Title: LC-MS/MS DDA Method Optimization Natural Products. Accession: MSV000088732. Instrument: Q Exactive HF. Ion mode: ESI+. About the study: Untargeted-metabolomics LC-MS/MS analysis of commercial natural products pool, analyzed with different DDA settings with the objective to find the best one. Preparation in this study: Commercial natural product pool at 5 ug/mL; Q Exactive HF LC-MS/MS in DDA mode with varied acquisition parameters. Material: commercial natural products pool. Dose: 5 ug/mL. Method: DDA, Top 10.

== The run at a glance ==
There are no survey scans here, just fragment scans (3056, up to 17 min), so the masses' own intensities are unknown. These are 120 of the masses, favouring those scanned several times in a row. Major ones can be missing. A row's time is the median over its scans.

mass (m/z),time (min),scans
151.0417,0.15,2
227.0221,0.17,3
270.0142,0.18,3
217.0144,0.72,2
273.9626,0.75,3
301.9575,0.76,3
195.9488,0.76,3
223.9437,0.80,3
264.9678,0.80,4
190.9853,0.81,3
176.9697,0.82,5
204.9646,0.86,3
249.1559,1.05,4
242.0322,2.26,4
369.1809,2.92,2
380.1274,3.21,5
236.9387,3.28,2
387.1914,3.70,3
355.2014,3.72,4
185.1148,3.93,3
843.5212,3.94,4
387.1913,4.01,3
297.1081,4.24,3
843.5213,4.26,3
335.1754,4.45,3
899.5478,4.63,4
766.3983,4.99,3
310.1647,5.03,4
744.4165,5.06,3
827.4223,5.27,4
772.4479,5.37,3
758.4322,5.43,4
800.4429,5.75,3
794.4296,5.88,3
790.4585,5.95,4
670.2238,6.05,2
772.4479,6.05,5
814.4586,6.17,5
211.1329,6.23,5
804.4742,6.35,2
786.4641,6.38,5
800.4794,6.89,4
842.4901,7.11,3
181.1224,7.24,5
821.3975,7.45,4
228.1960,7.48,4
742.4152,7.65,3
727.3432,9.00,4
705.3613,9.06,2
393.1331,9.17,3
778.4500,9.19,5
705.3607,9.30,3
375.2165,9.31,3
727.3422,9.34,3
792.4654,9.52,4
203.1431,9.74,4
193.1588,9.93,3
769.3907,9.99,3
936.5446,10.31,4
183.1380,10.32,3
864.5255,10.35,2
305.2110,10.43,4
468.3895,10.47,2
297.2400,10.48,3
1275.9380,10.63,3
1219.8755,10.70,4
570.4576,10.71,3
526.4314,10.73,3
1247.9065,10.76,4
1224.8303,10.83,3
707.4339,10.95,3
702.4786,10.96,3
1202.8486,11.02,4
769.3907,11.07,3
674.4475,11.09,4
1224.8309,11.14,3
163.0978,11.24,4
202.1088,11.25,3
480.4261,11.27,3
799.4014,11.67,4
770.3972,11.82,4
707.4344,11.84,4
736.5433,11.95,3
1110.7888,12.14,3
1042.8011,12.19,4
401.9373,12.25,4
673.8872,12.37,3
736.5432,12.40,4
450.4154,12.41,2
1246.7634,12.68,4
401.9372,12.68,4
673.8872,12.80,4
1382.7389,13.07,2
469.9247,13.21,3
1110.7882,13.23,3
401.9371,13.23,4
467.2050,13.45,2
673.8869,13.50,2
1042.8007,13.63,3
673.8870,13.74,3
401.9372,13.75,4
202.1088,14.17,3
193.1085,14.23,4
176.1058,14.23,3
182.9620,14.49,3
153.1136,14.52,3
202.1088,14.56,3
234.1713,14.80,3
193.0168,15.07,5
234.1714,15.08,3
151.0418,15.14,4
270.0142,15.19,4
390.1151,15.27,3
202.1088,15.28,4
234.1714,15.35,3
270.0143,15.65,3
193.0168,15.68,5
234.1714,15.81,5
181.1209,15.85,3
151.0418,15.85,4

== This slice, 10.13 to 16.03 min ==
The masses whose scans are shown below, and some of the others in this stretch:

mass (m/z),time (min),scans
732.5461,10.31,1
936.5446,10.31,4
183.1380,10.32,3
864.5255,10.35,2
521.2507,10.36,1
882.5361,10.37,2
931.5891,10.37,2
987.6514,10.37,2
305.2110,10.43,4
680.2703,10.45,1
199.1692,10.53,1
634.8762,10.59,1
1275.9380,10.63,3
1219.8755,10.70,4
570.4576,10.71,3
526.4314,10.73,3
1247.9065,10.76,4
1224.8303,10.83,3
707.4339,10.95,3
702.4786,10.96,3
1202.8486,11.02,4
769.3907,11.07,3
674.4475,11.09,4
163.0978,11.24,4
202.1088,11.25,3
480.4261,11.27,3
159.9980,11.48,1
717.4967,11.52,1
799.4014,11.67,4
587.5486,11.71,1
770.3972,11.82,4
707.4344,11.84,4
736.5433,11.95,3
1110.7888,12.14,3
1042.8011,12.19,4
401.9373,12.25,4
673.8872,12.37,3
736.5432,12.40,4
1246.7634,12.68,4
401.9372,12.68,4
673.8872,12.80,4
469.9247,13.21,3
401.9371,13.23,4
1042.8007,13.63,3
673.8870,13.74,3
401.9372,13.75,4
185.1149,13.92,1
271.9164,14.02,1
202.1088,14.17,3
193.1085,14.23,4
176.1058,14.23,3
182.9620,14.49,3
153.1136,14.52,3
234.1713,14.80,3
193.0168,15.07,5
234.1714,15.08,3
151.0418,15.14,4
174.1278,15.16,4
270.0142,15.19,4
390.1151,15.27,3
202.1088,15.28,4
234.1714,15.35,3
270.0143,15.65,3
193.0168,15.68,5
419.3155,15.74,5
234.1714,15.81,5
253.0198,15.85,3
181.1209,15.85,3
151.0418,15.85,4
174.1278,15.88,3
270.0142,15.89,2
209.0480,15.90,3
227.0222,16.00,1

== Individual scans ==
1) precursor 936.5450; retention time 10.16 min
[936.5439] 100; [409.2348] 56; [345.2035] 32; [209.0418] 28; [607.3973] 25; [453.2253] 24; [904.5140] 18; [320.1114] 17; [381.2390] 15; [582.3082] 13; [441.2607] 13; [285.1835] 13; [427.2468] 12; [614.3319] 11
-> Tentatively Rapamycin, COC1CC2CCC(C)C(O)(O2)C(=O)C(=O)N2CCCCC2C(=O)OC(C(C)CC2CCC(O)C(OC)C2)CC(=O)C(C)C=C(C)C(O)C(OC)C(=O)C(C)CC(C)C=CC=CC=C1C (C51H79NO13, [M+Na]+). Likely class: Peptidomimetics.
Fragment ions: 936.5439 C51H79NNaO13+ (precursor); 607.3973 C36H56NaO6+; 582.3082 C33H44NO8+; 453.2253 C25H34NaO6+; 441.2607 C25H38NaO5+; 427.2468 C24H36NaO5+; 409.2348 C24H34NaO4+; 345.2035 C19H30NaO4+; 320.1114 C14H19NNaO6+; 285.1835 C17H26NaO2+; 209.0418 C8H10NaO5+
Possible structures for C51H79NO13 [M+Na]+ (probability): Rapamycin, COC1CC2CCC(C)C(O)(O2)C(=O)C(=O)N2CCCCC2C(=O)OC(C(C)CC2CCC(O)C(OC)C2)CC(=O)C(C)C=C(C)C(O)C(OC)C(=O)C(C)CC(C)C=CC=CC=C1C, p=0.70; COC1CC2CCC(C)C(OC)(O2)C(=O)C(=O)N2CCCCC2C(=O)OC(C(C)CC2CCC(O)C(OC)C2)CC(=O)C(C)C=C(C)C(O)C(OC)C(=O)C(C)CCC=CC=CC=C1C, p=0.04; COC1CC2CCC(C)C(O)(O2)C(=O)C(=O)N2CCCCC2C(=O)OC(C(C)CC2CCC(O)C(CO)C2)CC(=O)C(C)=CC(C)C(O)C(OC)C(=O)C(C)CC(C)C=CC=CC=C1C, p=0.03; not listed, p=0.23

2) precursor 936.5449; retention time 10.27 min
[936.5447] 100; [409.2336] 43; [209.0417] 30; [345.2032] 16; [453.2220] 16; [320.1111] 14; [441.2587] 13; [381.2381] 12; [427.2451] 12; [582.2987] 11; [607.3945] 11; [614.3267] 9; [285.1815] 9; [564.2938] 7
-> Ion formula C51H79NNaO13+; adduct and structure open. Likely class: Peptidomimetics.
Fragment ions: 936.5447 C51H79NNaO13+ (precursor); 614.3267 C29H51NaO12+•; 564.2938 C31H43NNaO7+; 453.2220 C34H29O+; 441.2587 C34H33+; 427.2451 C24H36NaO5+; 345.2032 C19H30NaO4+; 320.1111 C14H19NNaO6+; 209.0417 C8H10NaO5+

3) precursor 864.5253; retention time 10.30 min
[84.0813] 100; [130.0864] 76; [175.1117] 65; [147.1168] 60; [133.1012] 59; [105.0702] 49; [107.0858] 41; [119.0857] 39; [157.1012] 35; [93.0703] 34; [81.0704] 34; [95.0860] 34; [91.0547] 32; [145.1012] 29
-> Best ion formula, uncertain: C50H74NO11+.
Fragment ions: 175.1117 C12H15O+; 157.1012 C12H13+; 147.1168 C11H15+; 145.1012 C11H13+; 133.1012 C10H13+; 130.0864 C6H12NO2+; 119.0857 C9H11+; 107.0858 C8H11+; 105.0702 C8H9+; 95.0860 C7H11+; 93.0703 C7H9+; 91.0547 C7H7+; 84.0813 C5H10N+; 81.0704 C6H9+
Possible structures for C50H77NO13 [M+H-2H2O]+ (probability): COC1CC(CC(C)C2CC(=O)C(C)C=C(C)C(O)C(OC)C(=O)C(C)CC(C)C=CC=CC=C(C)C(O)CC3CCC(C)C(O)(O3)C(=O)C(=O)N3CCCCC3C(=O)O2)CCC1O, p=0.17; 41-O-demethylrapamycin, COC1CC2CCC(C)C(O)(O2)C(=O)C(=O)N2CCCCC2C(=O)OC(C(C)CC2CCC(O)C(O)C2)CC(=O)C(C)C=C(C)C(O)C(OC)C(=O)C(C)CC(C)C=CC=CC=C1C, p=0.03; not listed, p=0.80

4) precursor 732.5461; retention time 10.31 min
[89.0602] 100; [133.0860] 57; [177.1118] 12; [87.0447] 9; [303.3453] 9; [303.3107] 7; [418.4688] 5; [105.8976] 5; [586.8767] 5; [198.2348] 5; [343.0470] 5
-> [M+NH4]+ of C36H74O13; a weak lead is CCCCCCCCCCCCOCCOCCOCCOCCOCCOCCOCCOCCOCCOCCOCCOCCO or something close to it. Likely class: Organooxygen compounds.
Fragment ions: 177.1118 C8H17O4+; 133.0860 C6H13O3+; 89.0602 C4H9O2+; 87.0447 C4H7O2+

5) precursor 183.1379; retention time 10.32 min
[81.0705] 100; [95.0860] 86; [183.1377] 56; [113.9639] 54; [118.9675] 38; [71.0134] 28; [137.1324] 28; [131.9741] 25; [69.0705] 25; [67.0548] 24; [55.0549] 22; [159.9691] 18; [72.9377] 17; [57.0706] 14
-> Likely formula C11H18O2 ([M+H]+, ion C11H19O2+).
Fragment ions: 183.1377 C11H19O2+ (precursor); 137.1324 C10H17+ (loss of CH2O2); 95.0860 C7H11+ (loss of C4H8O2); 81.0705 C6H9+; 71.0134 C3H3O2+; 69.0705 C5H9+; 67.0548 C5H7+; 57.0706 C4H9+; 55.0549 C4H7+

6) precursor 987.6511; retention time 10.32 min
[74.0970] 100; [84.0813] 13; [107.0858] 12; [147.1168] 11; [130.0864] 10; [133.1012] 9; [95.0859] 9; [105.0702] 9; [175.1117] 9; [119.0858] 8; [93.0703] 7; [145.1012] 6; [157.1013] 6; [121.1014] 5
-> [M+NH4]+ of C55H87NO13; a weak lead is CCOC1CCC(CC(C)C2CC(=O)C(C)C=C(C)C(OCC)C(OC)C(=O)C(C)CC(C)C=CC=CC=C(C)C(OC)CC3CCC(C)C(O)(O3)C(=O)C(=O)N3CCCCC3C(=O)O2)CC1OC or something close to it.
Fragment ions: 175.1117 C12H15O+; 157.1013 C12H13+; 147.1168 C11H15+; 145.1012 C11H13+; 133.1012 C10H13+; 130.0864 C6H12NO2+; 121.1014 C9H13+; 119.0858 C9H11+; 107.0858 C8H11+; 105.0702 C8H9+; 95.0859 C7H11+; 93.0703 C7H9+; 84.0813 C5H10N+; 74.0970 C4H12N+
Possible structures for C55H87NO13 [M+NH4]+ (probability): CCCCOC1CCC(CC(C)C2CC(=O)C(C)C=C(C)C(O)C(OC)C(=O)C(C)CC(C)C=CC=CC=C(C)C(OC)CC3CCC(C)C(O)(O3)C(=O)C(=O)N3CCCCC3C(=O)O2)CC1OC, p=0.06; CCOC1CCC(CC(C)C2CC(=O)C(C)C=C(C)C(OCC)C(OC)C(=O)C(C)CC(C)C=CC=CC=C(C)C(OC)CC3CCC(C)C(O)(O3)C(=O)C(=O)N3CCCCC3C(=O)O2)CC1OC, p=0.06; C=C1C(C)CC(C)C=CC=CC=C(C)C(OC)CC2CCC(C)C(O)(O2)C(=O)C(=O)N2CCCCC2C(=O)OC(C(C)CC2CCC(OCCOC)C(OC)C2)CC(=O)C(C)C=C(C)C(O)C1OC, p=0.05; CCCOC1CCC(CC(C)C2CC(=O)C(C)C=C(C)C(OC)C(OC)C(=O)C(C)CC(C)C=CC=CC=C(C)C(OC)CC3CCC(C)C(O)(O3)C(=O)C(=O)N3CCCCC3C(=O)O2)CC1OC, p=0.04; not listed, p=0.79

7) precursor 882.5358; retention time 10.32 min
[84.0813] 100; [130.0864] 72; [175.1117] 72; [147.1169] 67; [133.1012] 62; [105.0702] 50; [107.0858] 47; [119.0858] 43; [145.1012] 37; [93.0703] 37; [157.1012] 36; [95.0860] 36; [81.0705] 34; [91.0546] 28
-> Best ion formula, uncertain: C50H76NO12+.
Fragment ions: 175.1117 C12H15O+; 157.1012 C12H13+; 147.1169 C11H15+; 145.1012 C11H13+; 133.1012 C10H13+; 130.0864 C6H12NO2+; 119.0858 C9H11+; 107.0858 C8H11+; 105.0702 C8H9+; 95.0860 C7H11+; 93.0703 C7H9+; 91.0546 C7H7+; 84.0813 C5H10N+; 81.0705 C6H9+
Possible structures (probability): COC1CC(CC(C)C2CC(=O)C(C)=CC(C)C(O)C(OC)C(=O)C(C)CC(C)C=CC=CC=C(C)C(O)CC3CCC(C)C(O)(O3)C(=O)C(=O)N3CCCCC3C(=O)O2)CCC1O as [M+H-H2O]+, p=0.18; COC1CC(CC(C)C2CC(=O)C(C)C=C(C)C(O)C(OC)C(=O)C(C)CC(C)C=CC=CC=C(C)C=CC3CCC(C)C(O)(O3)C(=O)C(=O)N3CCCCC3C(=O)O2)CCC1O as [M+H]+, p=0.05; 41-O-demethylrapamycin, COC1CC2CCC(C)C(O)(O2)C(=O)C(=O)N2CCCCC2C(=O)OC(C(C)CC2CCC(O)C(O)C2)CC(=O)C(C)C=C(C)C(O)C(OC)C(=O)C(C)CC(C)C=CC=CC=C1C as [M+H-H2O]+, p=0.03; not listed, p=0.74

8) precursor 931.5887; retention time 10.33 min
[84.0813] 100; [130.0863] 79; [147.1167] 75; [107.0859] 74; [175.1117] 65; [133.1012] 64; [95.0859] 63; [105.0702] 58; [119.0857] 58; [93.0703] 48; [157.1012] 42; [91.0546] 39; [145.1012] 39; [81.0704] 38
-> Comes out with scan 1, and the two masses fit one molecule, C51H79NO13, as [M+Na]+ there and [M+NH4]+ here. [M+NH4]+ of C51H79NO13, probably Rapamycin, COC1CC2CCC(C)C(O)(O2)C(=O)C(=O)N2CCCCC2C(=O)OC(C(C)CC2CCC(O)C(OC)C2)CC(=O)C(C)C=C(C)C(O)C(OC)C(=O)C(C)CC(C)C=CC=CC=C1C. Likely class: Peptidomimetics.
Fragment ions: 175.1117 C12H15O+; 157.1012 C12H13+; 147.1167 C11H15+; 145.1012 C11H13+; 133.1012 C10H13+; 130.0863 C6H12NO2+; 119.0857 C9H11+; 107.0859 C8H11+; 105.0702 C8H9+; 95.0859 C7H11+; 93.0703 C7H9+; 91.0546 C7H7+; 84.0813 C5H10N+ tetrahydropyridinium (piperidine type); 81.0704 C6H9+
Possible structures for C51H79NO13 [M+NH4]+ (probability): Rapamycin, COC1CC2CCC(C)C(O)(O2)C(=O)C(=O)N2CCCCC2C(=O)OC(C(C)CC2CCC(O)C(OC)C2)CC(=O)C(C)C=C(C)C(O)C(OC)C(=O)C(C)CC(C)C=CC=CC=C1C, p=0.78; Seco Rapamycin, COC(CC1CCC(C)C(O)(C(=O)C(=O)N2CCCCC2C(=O)O)O1)C(C)=CC=CC=CC(C)CC(C)C(=O)C(OC)C(O)C(C)=CC(C)C(=O)C=CC(C)CC1CCC(O)C(OC)C1, p=0.04; not listed, p=0.18

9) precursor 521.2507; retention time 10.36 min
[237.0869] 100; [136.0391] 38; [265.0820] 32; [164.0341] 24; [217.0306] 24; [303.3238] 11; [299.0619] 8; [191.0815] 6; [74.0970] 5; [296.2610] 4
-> Tentatively Antimycin A3, CCCCC1C(=O)OC(C)C(NC(=O)c2cccc(NC=O)c2O)C(=O)OC(C)C1OC(=O)CC(C)C (C26H36N2O9, [M+H]+). Likely class: Benzene and substituted derivatives.
Fragment ions: 265.0820 C12H13N2O5+; 237.0869 C11H13N2O4+; 217.0306 C3H9N2O9+; 191.0815 C10H11N2O2+; 164.0341 C8H6NO3+; 136.0391 C7H6NO2+; 74.0970 C4H12N+
Possible structures for C26H36N2O9 [M+H]+ (probability): Antimycin A3, CCCCC1C(=O)OC(C)C(NC(=O)c2cccc(NC=O)c2O)C(=O)OC(C)C1OC(=O)CC(C)C, p=0.67; Antimycin A3a 2'R-epimer, CCCCC1C(=O)OC(C)C(NC(=O)c2cccc(NC=O)c2O)C(=O)OC(C)C1OC(=O)C(C)CC, p=0.07; not listed, p=0.26

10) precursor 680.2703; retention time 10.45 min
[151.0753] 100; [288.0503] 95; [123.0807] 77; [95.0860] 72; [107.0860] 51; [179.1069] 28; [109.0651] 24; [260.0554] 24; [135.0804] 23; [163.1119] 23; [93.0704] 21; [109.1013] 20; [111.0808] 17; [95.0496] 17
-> Likely formula C36H41NO12 ([M+H]+, ion C36H42NO12+). Likely class: Naphthofurans.
Fragment ions: 288.0503 C14H10NO6+; 260.0554 C13H10NO5+; 179.1069 C11H15O2+; 163.1119 C11H15O+; 151.0753 C9H11O2+; 135.0804 C9H11O+; 123.0807 C8H11O+; 111.0808 C7H11O+; 109.1013 C8H13+; 109.0651 C7H9O+; 107.0860 C8H11+; 95.0860 C7H11+; 95.0496 C6H7O+; 93.0704 C7H9+

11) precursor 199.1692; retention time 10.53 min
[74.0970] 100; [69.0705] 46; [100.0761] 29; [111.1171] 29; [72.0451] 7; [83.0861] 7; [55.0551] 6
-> Ion formula C12H23O2+; adduct and structure open. Some main peaks are unassigned, so the spectrum may be mixed.

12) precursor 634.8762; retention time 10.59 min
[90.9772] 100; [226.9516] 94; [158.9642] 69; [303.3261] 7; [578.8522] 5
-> Reads as salt cluster ion.

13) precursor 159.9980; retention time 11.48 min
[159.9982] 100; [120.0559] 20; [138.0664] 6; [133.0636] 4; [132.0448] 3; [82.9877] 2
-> No formula scored well. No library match.

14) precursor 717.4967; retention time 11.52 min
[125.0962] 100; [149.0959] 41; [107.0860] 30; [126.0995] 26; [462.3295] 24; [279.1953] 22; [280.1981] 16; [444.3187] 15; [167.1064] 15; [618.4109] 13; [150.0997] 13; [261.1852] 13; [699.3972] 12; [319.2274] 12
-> Likely formula C38H66O11 ([M+NH4]+, ion C38H70NO11+). What was isolated is the M+1 isotope of that ion.

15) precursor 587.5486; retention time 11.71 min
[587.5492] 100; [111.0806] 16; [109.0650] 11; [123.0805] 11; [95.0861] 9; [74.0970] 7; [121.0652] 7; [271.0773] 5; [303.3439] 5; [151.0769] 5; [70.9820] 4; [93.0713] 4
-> Small ions: 123.0805 C8H11O+, 121.0652 C8H9O+, 111.0806 C7H11O+, 109.0650 C7H9O+, 95.0861 C7H11+, 74.0970 C4H12N+. No formula scored well. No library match.

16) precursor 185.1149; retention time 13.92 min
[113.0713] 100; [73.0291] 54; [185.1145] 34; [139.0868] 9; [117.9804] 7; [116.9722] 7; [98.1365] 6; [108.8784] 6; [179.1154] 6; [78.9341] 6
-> Small ions: 139.0868 C7H11N2O+, 113.0713 C5H9N2O+. No formula scored well. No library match.

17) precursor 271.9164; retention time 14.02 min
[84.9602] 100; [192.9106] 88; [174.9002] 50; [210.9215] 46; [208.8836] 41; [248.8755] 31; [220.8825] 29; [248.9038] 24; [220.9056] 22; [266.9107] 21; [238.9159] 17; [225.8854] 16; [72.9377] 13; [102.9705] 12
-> Reads as inorganic or metal-containing ion.

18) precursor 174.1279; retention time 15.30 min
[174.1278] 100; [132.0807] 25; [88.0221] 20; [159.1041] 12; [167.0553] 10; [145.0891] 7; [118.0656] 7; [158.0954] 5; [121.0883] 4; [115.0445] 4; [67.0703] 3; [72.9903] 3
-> [M+H]+ of C12H15N, probably 2,2,4-Trimethyl-1,2-dihydroquinoline, CC1=CC(C)(C)Nc2ccccc21.
Fragment ions: 174.1278 C12H16N+ (precursor); 159.1041 C11H13N+•; 145.0891 C10H11N+•; 132.0807 C9H10N+ (loss of C3H6); 121.0883 C8H11N+•; 118.0656 C8H8N+ (loss of C4H8)
Possible structures for C12H15N [M+H]+ (probability): 2,2,4-Trimethyl-1,2-dihydroquinoline, CC1=CC(C)(C)Nc2ccccc21, p=0.74; not listed, p=0.26

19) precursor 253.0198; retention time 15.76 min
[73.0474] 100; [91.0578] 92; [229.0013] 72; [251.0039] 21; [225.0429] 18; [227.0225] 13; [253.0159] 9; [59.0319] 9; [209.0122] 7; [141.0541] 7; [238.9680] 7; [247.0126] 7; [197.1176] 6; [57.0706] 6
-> Probably not a sample metabolite as such: iron adduct ion, FeC7H17O4S+.

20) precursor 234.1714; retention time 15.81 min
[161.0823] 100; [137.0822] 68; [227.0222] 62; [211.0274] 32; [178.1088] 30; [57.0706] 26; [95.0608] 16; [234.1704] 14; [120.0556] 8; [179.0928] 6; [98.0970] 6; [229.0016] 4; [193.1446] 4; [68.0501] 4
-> Likely formula C12H19N5 ([M+H]+, ion C12H20N5+).
Fragment ions: 234.1704 C12H20N5+ (precursor); 193.1446 C10H17N4+ (loss of C2H3N); 178.1088 C8H12N5+ (loss of C4H8); 161.0823 C8H9N4+ (loss of C4H11N); 137.0822 C6H9N4+ (loss of C6H11N); 120.0556 C6H6N3+; 98.0970 C6H12N+; 95.0608 C5H7N2+; 68.0501 C4H6N+; 57.0706 C4H9+

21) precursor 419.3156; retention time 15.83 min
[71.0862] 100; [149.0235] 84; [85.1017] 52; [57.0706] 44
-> Likely formula C26H42O4 ([M+H]+, ion C26H43O4+). Likely class: Benzene and substituted derivatives.
Fragment ions: 149.0235 C8H5O3+; 85.1017 C6H13+; 71.0862 C5H11+; 57.0706 C4H9+

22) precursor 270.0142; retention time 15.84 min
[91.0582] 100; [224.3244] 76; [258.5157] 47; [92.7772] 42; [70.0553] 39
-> Reads as siloxane background ion. A better scan would help confirm this.

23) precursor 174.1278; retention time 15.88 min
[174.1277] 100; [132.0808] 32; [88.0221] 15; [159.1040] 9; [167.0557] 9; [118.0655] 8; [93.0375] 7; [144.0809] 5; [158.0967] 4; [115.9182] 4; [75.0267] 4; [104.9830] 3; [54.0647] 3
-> Tentatively 2,2,4-Trimethyl-1,2-dihydroquinoline, CC1=CC(C)(C)Nc2ccccc21 (C12H15N, [M+H]+).
Fragment ions: 174.1277 C12H16N+ (precursor); 159.1040 C11H13N+•; 158.0967 C11H12N+ (loss of CH4); 144.0809 C10H10N+ (loss of C2H6); 132.0808 C9H10N+ (loss of C3H6); 118.0655 C8H8N+ (loss of C4H8)
Possible structures for C12H15N [M+H]+ (probability): 2,2,4-Trimethyl-1,2-dihydroquinoline, CC1=CC(C)(C)Nc2ccccc21, p=0.53; not listed, p=0.47

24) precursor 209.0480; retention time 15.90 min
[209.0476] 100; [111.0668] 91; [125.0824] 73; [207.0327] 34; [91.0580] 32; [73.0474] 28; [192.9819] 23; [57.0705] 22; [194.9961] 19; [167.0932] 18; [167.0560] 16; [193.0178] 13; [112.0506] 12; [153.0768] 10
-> Reads as metal adduct ion. A better scan would help confirm this.

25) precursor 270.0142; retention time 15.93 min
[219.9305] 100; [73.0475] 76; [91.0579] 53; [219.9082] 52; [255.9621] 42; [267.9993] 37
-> Reads as metal adduct ion.

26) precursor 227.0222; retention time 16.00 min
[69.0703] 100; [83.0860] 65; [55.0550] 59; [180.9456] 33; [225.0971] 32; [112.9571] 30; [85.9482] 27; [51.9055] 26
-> Reads as siloxane background ion. A better scan would help confirm this.

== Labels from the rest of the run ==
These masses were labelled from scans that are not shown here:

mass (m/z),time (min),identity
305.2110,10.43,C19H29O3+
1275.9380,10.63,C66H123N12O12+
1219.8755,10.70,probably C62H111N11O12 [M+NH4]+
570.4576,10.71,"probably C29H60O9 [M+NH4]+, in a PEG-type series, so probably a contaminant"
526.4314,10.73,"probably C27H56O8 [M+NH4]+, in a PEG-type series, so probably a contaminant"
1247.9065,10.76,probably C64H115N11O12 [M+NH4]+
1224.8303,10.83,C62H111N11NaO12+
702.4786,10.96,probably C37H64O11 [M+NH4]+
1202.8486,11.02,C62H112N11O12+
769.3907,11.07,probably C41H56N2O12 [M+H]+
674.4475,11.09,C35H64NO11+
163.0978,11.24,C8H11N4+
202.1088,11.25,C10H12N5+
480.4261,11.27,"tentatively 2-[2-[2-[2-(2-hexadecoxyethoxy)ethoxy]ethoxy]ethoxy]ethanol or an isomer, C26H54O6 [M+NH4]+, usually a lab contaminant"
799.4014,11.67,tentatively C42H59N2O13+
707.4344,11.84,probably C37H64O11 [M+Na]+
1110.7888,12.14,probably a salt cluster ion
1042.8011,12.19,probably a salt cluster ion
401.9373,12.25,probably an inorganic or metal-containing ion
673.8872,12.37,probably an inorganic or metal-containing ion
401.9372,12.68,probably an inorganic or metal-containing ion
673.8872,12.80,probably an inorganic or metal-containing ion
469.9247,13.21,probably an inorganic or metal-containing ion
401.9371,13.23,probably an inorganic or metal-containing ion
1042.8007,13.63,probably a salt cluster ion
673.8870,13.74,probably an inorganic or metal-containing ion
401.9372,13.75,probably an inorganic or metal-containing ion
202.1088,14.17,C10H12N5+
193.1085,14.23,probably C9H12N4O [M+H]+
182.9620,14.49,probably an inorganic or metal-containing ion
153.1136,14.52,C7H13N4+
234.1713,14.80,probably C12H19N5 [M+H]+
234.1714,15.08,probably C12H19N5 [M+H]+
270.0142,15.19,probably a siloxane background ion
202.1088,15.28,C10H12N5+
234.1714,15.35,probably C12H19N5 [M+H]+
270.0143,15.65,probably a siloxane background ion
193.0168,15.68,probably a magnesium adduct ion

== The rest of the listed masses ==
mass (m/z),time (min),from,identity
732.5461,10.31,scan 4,"tentatively CCCCCCCCCCCCOCCOCCOCCOCCOCCOCCOCCOCCOCCOCCOCCOCCO or an isomer, C36H74O13 [M+NH4]+, usually a lab contaminant"
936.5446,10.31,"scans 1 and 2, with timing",probably [M+Na]+ of the molecule that gives 931.5891 (likely Rapamycin)
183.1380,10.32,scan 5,probably C11H18O2 [M+H]+
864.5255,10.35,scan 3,tentatively C50H74NO11+
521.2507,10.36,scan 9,"tentatively Antimycin A3, C26H36N2O9 [M+H]+"
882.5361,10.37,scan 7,tentatively C50H76NO12+
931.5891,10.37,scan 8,"likely Rapamycin, C51H79NO13 [M+NH4]+"
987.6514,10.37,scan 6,"tentatively CCOC1CCC(CC(C)C2CC(=O)C(C)C=C(C)C(OCC)C(OC)C(=O)C(C)CC(C)C=CC=CC=C(C)C(OC)CC3CCC(C)C(O)(O3)C(=O)C(=O)N3CCCCC3C(=O)O2)CC1OC or an isomer, C55H87NO13 [M+NH4]+"
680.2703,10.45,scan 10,probably C36H41NO12 [M+H]+
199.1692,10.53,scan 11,probably C12H23O2+ (the spectrum may be mixed)
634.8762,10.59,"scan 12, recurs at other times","probably a salt cluster ion (perhaps background, or a peak's tail)"
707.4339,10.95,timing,probably [M+Na]+ of the molecule that gives 702.4786 (C37H64O11)
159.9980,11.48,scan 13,not assigned
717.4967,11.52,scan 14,perhaps an isotope peak of C38H70NO11+
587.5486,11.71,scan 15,not assigned
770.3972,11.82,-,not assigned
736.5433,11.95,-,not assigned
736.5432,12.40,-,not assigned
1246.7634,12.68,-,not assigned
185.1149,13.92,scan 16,not assigned
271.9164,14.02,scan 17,probably an inorganic or metal-containing ion
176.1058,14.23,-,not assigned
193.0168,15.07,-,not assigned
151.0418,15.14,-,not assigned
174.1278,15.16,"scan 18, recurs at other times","likely 2,2,4-Trimethyl-1,2-dihydroquinoline, C12H15N [M+H]+, usually a lab contaminant (perhaps background, or a peak's tail)"
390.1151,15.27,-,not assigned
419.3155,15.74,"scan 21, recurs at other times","probably C26H42O4 [M+H]+ (perhaps background, or a peak's tail)"
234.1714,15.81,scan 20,probably C12H19N5 [M+H]+
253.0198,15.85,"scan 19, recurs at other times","probably an iron adduct ion (perhaps background, or a peak's tail)"
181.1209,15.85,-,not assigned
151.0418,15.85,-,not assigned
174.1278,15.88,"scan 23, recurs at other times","tentatively 2,2,4-Trimethyl-1,2-dihydroquinoline, C12H15N [M+H]+, usually a lab contaminant (perhaps background, or a peak's tail)"
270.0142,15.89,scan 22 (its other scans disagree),probably a siloxane background ion
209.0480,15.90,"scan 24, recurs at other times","probably a metal adduct ion (perhaps background, or a peak's tail)"
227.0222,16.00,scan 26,probably a siloxane background ion

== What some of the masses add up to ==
- At 10.37 min, 2 masses probably come from one molecule, likely Rapamycin (C51H79NO13): 931.5891 [M+NH4]+ and 936.5446 [M+Na]+.
- At 10.96 min, 2 masses probably come from one molecule, C37H64O11: 702.4786 [M+NH4]+ and 707.4339 [M+Na]+.